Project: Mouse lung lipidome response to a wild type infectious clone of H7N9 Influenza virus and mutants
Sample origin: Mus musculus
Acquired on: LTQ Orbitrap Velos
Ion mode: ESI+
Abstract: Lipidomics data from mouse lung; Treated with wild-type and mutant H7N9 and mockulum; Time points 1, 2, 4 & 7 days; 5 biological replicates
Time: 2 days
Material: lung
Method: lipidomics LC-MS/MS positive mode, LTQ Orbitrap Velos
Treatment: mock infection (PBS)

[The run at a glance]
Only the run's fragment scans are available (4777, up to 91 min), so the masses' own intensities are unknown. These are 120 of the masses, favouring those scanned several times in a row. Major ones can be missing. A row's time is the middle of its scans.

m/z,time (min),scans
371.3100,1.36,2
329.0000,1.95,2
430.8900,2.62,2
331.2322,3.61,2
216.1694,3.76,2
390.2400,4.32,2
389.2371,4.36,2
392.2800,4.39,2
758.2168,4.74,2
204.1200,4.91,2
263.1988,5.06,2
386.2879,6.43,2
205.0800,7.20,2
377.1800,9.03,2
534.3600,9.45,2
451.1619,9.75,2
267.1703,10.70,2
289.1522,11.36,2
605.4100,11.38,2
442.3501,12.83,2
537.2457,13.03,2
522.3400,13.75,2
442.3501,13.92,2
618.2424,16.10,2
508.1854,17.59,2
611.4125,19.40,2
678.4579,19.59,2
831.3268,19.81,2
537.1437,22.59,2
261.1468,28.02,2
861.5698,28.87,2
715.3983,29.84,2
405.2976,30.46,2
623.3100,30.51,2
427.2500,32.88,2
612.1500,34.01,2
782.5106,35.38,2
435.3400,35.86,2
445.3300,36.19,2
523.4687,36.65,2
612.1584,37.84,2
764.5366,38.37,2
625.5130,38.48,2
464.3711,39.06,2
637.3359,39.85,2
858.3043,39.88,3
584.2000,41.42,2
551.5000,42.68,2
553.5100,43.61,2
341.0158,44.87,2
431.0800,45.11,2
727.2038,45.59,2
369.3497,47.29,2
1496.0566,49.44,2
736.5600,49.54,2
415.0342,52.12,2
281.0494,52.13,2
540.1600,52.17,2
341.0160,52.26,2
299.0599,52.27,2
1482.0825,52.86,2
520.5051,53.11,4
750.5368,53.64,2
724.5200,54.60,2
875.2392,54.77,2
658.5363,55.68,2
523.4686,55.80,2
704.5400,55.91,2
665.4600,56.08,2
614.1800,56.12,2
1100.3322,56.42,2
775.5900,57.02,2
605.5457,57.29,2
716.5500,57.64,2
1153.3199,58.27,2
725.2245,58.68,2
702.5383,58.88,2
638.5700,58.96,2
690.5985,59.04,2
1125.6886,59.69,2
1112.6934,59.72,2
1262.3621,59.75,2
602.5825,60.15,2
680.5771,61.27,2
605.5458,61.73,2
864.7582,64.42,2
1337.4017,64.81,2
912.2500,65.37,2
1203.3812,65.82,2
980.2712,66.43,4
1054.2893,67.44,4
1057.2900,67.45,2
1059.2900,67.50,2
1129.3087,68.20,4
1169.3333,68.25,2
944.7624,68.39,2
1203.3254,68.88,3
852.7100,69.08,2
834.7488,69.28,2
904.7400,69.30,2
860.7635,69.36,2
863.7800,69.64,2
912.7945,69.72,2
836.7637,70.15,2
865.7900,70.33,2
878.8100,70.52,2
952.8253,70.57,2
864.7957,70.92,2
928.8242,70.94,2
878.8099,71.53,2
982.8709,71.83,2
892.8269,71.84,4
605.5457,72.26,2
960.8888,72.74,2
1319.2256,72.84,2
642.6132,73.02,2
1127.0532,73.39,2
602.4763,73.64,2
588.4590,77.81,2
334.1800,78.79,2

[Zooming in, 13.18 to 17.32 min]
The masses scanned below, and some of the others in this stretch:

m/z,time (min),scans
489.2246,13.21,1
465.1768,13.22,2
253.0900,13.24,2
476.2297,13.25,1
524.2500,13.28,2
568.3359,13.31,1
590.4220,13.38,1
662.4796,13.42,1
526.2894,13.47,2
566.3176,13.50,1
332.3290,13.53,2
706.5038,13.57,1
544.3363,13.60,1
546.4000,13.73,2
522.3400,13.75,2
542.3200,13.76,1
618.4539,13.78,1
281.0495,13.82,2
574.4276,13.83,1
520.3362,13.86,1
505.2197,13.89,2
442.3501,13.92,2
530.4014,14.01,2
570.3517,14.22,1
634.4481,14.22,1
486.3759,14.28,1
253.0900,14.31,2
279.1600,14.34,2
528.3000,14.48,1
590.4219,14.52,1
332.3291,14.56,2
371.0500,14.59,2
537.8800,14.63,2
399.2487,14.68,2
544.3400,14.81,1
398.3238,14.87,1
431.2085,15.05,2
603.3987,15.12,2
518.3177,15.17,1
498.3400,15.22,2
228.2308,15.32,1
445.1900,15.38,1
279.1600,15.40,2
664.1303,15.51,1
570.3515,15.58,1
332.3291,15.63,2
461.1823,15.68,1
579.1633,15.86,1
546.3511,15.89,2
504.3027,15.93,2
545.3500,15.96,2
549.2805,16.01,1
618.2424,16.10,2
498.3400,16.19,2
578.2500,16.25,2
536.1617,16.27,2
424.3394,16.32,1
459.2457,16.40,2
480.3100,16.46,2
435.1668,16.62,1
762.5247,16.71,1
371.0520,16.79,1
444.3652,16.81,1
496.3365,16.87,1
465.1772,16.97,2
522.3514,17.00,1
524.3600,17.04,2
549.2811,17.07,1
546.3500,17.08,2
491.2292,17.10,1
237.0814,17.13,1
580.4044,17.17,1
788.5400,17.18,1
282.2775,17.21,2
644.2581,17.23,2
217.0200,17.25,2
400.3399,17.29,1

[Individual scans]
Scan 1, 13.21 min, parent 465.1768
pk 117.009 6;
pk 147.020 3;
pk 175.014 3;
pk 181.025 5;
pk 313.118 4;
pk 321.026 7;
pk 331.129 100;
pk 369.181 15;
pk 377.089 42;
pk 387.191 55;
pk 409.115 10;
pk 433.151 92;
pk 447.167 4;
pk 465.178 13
Precursor loses CH4O to 433.151, C4H8 to 409.115. Ranked ion formulas (unconfirmed): C20H35O8P2+, score 0.68. If right, neutral C20H34O8P2, [M+H]+. Under C20H35O8P2+: assigned product ions: 447.167 C20H33O7P2+, 433.151 C19H31O7P2+, 409.115 C16H27O8P2+, 377.089 C15H23O7P2+, 369.181 C19H30O5P+, 321.026 C11H15O7P2+, 313.118 C15H22O5P+, 181.025 C5H10O5P+.

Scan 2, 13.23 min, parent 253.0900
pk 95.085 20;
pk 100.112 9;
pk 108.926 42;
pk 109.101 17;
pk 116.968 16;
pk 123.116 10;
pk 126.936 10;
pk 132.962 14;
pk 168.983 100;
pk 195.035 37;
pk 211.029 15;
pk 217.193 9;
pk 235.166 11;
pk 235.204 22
By mass alone: 123.116 C9H15+, 109.101 C8H13+, 95.085 C7H11+.

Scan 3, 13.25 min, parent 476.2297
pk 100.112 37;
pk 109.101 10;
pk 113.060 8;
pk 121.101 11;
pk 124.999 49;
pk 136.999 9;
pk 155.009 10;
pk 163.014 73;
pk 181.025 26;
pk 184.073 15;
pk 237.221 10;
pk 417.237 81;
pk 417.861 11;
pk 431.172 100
Precursor loses C2H7N to 431.172. By mass alone: 113.060 C6H9O2+, 109.101 C8H13+, 100.112 C6H14N+. Ranked ion formulas (unconfirmed): C22H40NO6P2+, score 0.09.

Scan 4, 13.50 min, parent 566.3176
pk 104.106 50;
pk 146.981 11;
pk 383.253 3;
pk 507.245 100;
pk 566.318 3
Probably LPC 20:4, C28H50NO7P, as [M+Na]+.
Peak formulas, by exact mass: 104.106 C5H14NO+; 146.981 C2H5NaO4P+; 507.245 C25H41NaO7P+ (C3H9N lost); 566.318 C28H50NNaO7P+ (precursor)

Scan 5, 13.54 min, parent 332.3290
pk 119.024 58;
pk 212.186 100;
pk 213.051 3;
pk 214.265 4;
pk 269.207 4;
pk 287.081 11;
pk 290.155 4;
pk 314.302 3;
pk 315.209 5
Composition C23H42N+; not identified further. This scan alone may not settle the call. Much of the strong signal is not assigned to this ion.

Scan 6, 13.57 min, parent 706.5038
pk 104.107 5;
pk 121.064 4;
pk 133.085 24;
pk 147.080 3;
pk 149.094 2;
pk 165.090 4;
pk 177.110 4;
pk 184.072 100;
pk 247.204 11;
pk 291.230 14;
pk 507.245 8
By mass alone: 133.085 C6H13O3+, 104.107 C5H14NO+. Commonly read as 133.085 (polyethylene glycol unit), though other structures fit.

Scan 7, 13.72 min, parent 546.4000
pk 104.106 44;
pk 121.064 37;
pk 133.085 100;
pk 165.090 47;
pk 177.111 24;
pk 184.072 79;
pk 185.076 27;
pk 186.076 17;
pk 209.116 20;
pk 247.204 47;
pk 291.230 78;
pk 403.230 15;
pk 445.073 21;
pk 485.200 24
By mass alone: 133.085 C6H13O3+, 121.064 C8H9O+, 104.106 C5H14NO+. Commonly read as 133.085 (polyethylene glycol unit), 104.106 (choline), though other structures fit.

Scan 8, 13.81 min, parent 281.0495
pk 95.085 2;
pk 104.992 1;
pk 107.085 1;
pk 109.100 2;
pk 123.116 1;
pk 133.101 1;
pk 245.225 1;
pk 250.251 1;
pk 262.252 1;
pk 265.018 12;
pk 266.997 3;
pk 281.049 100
No annotation.

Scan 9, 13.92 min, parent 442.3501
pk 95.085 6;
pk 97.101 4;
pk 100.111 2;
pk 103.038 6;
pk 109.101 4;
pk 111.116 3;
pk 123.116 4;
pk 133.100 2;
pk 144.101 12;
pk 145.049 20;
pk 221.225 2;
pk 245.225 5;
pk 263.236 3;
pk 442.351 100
Ion formula probably C25H48NO5+.
Peak formulas, by exact mass: 95.085 C7H11+; 97.101 C7H13+; 100.111 C6H14N+; 103.038 C4H7O3+; 109.101 C8H13+; 111.116 C8H15+; 123.116 C9H15+; 133.100 C10H13+; 144.101 C7H14NO2+; 145.049 C6H9O4+; 221.225 C16H29+; 263.236 C18H31O+; 442.351 C25H48NO5+ (precursor)

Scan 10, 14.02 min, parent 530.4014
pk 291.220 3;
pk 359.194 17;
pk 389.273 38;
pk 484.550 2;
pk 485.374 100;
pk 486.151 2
Ion formula probably C29H56NO7+. This scan alone may not settle the call.

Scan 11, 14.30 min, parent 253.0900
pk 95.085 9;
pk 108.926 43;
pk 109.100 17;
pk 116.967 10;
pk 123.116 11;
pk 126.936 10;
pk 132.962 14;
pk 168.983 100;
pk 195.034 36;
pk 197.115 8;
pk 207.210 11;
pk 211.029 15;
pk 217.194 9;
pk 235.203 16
By mass alone: 123.116 C9H15+, 109.100 C8H13+, 95.085 C7H11+.

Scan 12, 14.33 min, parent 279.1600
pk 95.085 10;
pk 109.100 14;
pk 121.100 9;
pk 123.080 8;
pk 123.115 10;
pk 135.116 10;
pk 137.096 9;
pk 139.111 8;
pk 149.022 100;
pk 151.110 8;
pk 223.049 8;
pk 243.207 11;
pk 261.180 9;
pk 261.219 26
By mass alone: 139.111 C9H15O+, 137.096 C9H13O+, 135.116 C10H15+, 123.080 C8H11O+, 121.100 C9H13+, 109.100 C8H13+, 95.085 C7H11+. Ranked ion formulas (unconfirmed): C13H27O4S+, score 0.25.

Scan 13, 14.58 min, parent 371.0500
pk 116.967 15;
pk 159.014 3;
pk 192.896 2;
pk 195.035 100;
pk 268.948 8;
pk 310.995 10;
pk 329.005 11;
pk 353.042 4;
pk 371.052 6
Ranked ion formulas (unconfirmed): C15H16FN2O4S2+, score 0.35.

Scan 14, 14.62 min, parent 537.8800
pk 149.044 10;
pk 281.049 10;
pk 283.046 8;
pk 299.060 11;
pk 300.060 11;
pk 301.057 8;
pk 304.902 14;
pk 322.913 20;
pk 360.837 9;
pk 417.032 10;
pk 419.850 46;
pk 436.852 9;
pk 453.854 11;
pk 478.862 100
Reads as inorganic or metal-containing ion.

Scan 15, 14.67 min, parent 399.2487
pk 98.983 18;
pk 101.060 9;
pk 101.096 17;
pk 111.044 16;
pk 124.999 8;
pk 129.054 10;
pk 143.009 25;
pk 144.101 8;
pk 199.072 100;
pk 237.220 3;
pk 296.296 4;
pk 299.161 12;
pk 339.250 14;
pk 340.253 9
[M+H]+ of C18H39O7P; probably Tri(butoxyethyl)phosphate, CCCCOCCOP(=O)(OCCOCCCC)OCCOCCCC or a near isomer. Class: Organic phosphoric acids and derivatives.
Peak formulas, by exact mass: 98.983 H4O4P+; 101.060 C5H9O2+; 101.096 C6H13O+; 111.044 C6H7O2+; 124.999 C2H6O4P+; 129.054 C6H9O3+; 143.009 C2H8O5P+; 199.072 C6H16O5P+; 299.161 C12H28O6P+
Structure candidates for C18H39O7P [M+H]+, most likely first: Tri(butoxyethyl)phosphate, CCCCOCCOP(=O)(OCCOCCCC)OCCOCCCC (0.44); none of these (0.56)

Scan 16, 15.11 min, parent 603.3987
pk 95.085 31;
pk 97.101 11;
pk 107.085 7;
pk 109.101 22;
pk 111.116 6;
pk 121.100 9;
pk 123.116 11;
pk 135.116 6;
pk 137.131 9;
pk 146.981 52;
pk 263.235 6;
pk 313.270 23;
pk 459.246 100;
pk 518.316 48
By mass alone: 137.131 C10H17+, 135.116 C10H15+, 123.116 C9H15+, 121.100 C9H13+, 111.116 C8H15+, 109.101 C8H13+, 107.085 C8H11+, 97.101 C7H13+, 95.085 C7H11+.

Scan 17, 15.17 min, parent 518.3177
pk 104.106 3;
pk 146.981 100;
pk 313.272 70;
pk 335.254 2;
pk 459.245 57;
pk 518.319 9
Likely formula C24H50NO7P ([M+Na]+, ion C24H50NNaO7P+). Class: Glycerophospholipids.
Peak formulas, by exact mass: 146.981 C2H5NaO4P+; 313.272 C19H37O3+; 459.245 C21H41NaO7P+ (C3H9N lost); 518.319 C24H50NNaO7P+ (precursor)

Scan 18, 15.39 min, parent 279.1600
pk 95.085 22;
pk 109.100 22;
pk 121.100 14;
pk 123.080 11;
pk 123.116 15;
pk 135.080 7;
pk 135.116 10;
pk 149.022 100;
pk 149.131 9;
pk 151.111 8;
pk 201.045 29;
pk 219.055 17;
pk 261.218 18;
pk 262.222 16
By mass alone: 151.111 C10H15O+, 149.131 C11H17+, 135.116 C10H15+, 135.080 C9H11O+, 123.116 C9H15+, 123.080 C8H11O+, 121.100 C9H13+, 109.100 C8H13+, 95.085 C7H11+. Ranked ion formulas (unconfirmed): C13H27O4S+, score 0.29.

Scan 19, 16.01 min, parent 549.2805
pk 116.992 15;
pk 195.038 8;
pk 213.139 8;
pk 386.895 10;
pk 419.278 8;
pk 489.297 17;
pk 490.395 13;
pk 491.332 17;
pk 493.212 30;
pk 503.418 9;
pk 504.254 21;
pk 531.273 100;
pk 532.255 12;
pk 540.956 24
Ion formula probably C33H41O7+.

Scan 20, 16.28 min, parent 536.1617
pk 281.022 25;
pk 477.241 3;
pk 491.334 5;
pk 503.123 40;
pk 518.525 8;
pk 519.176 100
Reads as siloxane background ion. This scan alone may not settle the call.

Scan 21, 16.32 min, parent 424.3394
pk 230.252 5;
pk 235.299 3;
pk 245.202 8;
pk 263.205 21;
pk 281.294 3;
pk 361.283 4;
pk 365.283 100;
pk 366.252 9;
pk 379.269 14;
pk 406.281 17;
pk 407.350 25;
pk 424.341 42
Ion formula probably C25H46NO4+. Another ion of the same compound would help confirm this. Much of the strong signal is not assigned to this ion.

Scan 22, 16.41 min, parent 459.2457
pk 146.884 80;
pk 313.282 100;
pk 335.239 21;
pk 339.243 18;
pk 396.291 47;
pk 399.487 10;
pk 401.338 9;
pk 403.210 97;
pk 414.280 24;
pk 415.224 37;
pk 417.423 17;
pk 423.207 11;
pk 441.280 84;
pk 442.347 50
Ion formula probably C21H41NaO7P+. This scan alone may not settle the call. Much of the strong signal is not assigned to this ion.

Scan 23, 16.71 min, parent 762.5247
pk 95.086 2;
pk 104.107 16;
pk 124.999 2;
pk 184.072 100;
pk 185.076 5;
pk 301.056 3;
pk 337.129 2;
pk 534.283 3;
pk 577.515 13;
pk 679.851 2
Likely formula C40H76NO10P ([M+H]+, ion C40H77NO10P+). Class: Glycerophospholipids.
Peak formulas, by exact mass: 104.107 C5H14NO+; 184.072 C5H15NO4P+; 577.515 C37H69O4+

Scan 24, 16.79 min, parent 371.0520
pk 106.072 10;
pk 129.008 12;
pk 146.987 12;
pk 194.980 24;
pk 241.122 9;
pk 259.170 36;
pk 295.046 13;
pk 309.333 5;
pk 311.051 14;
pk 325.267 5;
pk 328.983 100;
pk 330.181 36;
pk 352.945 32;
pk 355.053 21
Reads as metal adduct ion. This scan alone may not settle the call.

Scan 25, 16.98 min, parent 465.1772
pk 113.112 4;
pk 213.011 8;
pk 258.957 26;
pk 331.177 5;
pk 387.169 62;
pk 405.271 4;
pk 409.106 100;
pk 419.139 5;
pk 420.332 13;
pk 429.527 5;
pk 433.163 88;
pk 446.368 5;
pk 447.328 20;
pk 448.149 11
Ranked ion formulas (unconfirmed): C21H29N4O6S+, score 0.40.

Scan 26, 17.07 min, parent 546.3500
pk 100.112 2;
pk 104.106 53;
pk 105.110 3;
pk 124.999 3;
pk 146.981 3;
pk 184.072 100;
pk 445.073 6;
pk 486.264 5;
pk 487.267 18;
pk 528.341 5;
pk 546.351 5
Probably LPC 20:3, C28H52NO7P, as [M+H]+.
Peak formulas, by exact mass: 104.106 C5H14NO+; 184.072 C5H15NO4P+; 528.341 C28H51NO6P+ (H2O lost); 546.351 C28H53NO7P+ (precursor)

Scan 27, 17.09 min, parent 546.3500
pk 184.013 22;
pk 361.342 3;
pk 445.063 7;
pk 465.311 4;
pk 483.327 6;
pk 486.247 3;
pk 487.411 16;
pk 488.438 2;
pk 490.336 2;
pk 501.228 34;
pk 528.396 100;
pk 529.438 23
Composition C28H53NO7P+; not identified further. This scan alone may not settle the call. Much of the strong signal is not assigned to this ion.

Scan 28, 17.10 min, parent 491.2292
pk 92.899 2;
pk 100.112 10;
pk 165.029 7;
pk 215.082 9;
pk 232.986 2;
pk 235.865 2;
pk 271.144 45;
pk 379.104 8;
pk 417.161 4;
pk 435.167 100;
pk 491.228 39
Precursor loses C4H8 to 435.167. By mass alone: 100.112 C6H14N+.

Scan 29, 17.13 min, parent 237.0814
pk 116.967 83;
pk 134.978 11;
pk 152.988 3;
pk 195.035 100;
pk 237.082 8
Reads as inorganic or metal-containing ion.

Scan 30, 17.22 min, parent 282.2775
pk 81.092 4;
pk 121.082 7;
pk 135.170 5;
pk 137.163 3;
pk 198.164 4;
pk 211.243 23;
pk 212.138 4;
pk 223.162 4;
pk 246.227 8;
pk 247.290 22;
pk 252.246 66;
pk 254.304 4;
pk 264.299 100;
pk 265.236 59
Ion formula probably C18H36NO+. Much of the strong signal is not assigned to this ion.

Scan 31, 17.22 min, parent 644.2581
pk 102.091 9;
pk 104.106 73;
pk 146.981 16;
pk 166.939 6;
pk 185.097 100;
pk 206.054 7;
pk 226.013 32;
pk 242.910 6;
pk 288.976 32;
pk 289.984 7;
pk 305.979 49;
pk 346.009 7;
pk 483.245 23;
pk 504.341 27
By mass alone: 104.106 C5H14NO+, 102.091 C5H12NO+. Commonly read as 104.106 (choline), though other structures fit.

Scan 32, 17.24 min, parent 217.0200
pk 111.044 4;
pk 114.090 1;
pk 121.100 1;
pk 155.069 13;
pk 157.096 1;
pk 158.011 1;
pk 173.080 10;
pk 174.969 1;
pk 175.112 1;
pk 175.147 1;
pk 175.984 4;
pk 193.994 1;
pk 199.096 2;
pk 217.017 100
Unassigned.

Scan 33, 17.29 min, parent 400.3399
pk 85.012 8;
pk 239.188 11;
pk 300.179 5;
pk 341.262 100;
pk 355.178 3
Ion formula probably C23H46NO4+. Much of the strong signal is not assigned to this ion.

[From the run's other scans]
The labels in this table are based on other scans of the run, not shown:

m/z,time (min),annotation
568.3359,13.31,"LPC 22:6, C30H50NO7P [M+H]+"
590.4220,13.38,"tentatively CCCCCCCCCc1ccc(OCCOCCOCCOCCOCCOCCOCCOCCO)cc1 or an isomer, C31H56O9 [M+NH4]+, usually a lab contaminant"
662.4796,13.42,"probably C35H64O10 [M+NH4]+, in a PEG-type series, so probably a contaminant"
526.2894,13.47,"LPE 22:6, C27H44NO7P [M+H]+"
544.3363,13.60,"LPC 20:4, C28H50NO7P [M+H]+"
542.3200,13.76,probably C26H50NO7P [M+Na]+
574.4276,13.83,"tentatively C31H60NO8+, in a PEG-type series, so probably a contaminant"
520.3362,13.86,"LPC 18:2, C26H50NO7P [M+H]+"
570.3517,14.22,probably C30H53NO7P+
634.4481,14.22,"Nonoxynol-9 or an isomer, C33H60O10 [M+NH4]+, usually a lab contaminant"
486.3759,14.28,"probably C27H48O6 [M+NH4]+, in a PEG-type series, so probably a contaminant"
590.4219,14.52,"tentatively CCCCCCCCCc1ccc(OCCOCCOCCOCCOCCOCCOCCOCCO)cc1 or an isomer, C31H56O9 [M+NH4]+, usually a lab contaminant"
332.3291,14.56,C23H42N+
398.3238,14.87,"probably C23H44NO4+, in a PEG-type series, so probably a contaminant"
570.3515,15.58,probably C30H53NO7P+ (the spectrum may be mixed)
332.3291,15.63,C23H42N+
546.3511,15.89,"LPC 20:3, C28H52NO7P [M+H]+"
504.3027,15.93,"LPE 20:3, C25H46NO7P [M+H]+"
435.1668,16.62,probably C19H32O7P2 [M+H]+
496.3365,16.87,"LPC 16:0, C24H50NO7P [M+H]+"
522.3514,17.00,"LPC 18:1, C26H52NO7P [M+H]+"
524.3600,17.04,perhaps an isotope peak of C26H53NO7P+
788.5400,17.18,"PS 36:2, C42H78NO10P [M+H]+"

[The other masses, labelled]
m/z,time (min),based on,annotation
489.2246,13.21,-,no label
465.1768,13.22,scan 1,no label
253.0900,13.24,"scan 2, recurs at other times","no label (perhaps background, or a peak's tail)"
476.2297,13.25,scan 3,no label
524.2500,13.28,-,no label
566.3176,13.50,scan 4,"likely LPC 20:4, C28H50NO7P [M+Na]+"
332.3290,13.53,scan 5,probably C23H42N+ (the spectrum may be mixed)
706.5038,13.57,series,"likely a PEG-type polymer or detergent, in a series 44.026 Da apart in neutral mass"
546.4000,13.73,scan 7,no label
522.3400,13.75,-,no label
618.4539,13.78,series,"likely a PEG-type polymer or detergent, in a series 44.026 Da apart in neutral mass"
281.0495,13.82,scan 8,no label
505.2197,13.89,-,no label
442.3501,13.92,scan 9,"tentatively C25H48NO5+, in a PEG-type series, so probably a contaminant"
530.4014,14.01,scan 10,"tentatively C29H56NO7+, in a PEG-type series, so probably a contaminant"
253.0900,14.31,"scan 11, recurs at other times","no label (perhaps background, or a peak's tail)"
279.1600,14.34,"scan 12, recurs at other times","no label (perhaps background, or a peak's tail)"
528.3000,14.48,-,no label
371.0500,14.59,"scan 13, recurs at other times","no label (perhaps background, or a peak's tail)"
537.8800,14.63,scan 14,probably an inorganic or metal-containing ion
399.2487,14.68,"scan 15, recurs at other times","likely Tri(butoxyethyl)phosphate or an isomer, C18H39O7P [M+H]+, usually a lab contaminant (perhaps background, or a peak's tail)"
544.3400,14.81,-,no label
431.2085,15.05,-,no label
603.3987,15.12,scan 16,no label
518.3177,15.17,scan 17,probably C24H50NO7P [M+Na]+
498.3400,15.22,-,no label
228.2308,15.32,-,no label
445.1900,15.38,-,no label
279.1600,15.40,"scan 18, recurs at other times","no label (perhaps background, or a peak's tail)"
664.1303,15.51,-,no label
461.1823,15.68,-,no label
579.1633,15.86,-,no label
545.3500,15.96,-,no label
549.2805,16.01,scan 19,tentatively C33H41O7+
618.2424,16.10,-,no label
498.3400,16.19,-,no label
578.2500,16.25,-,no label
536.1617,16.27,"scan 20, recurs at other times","probably a siloxane background ion (perhaps background, or a peak's tail)"
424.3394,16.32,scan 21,tentatively C25H46NO4+ (the spectrum may be mixed)
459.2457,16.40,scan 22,tentatively C21H41NaO7P+ (the spectrum may be mixed)
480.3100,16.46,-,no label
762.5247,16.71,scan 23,probably C40H76NO10P [M+H]+
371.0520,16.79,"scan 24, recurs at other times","probably a metal adduct ion (perhaps background, or a peak's tail)"
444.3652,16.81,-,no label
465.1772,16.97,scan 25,no label
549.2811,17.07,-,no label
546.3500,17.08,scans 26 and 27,"likely LPC 20:3, C28H52NO7P [M+H]+"
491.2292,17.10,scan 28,no label
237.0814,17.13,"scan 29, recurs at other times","probably an inorganic or metal-containing ion (perhaps background, or a peak's tail)"
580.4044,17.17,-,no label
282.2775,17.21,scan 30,tentatively C18H36NO+ (the spectrum may be mixed)
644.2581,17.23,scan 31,no label
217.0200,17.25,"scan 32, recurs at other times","no label (perhaps background, or a peak's tail)"
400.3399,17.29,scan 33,tentatively C23H46NO4+ (the spectrum may be mixed)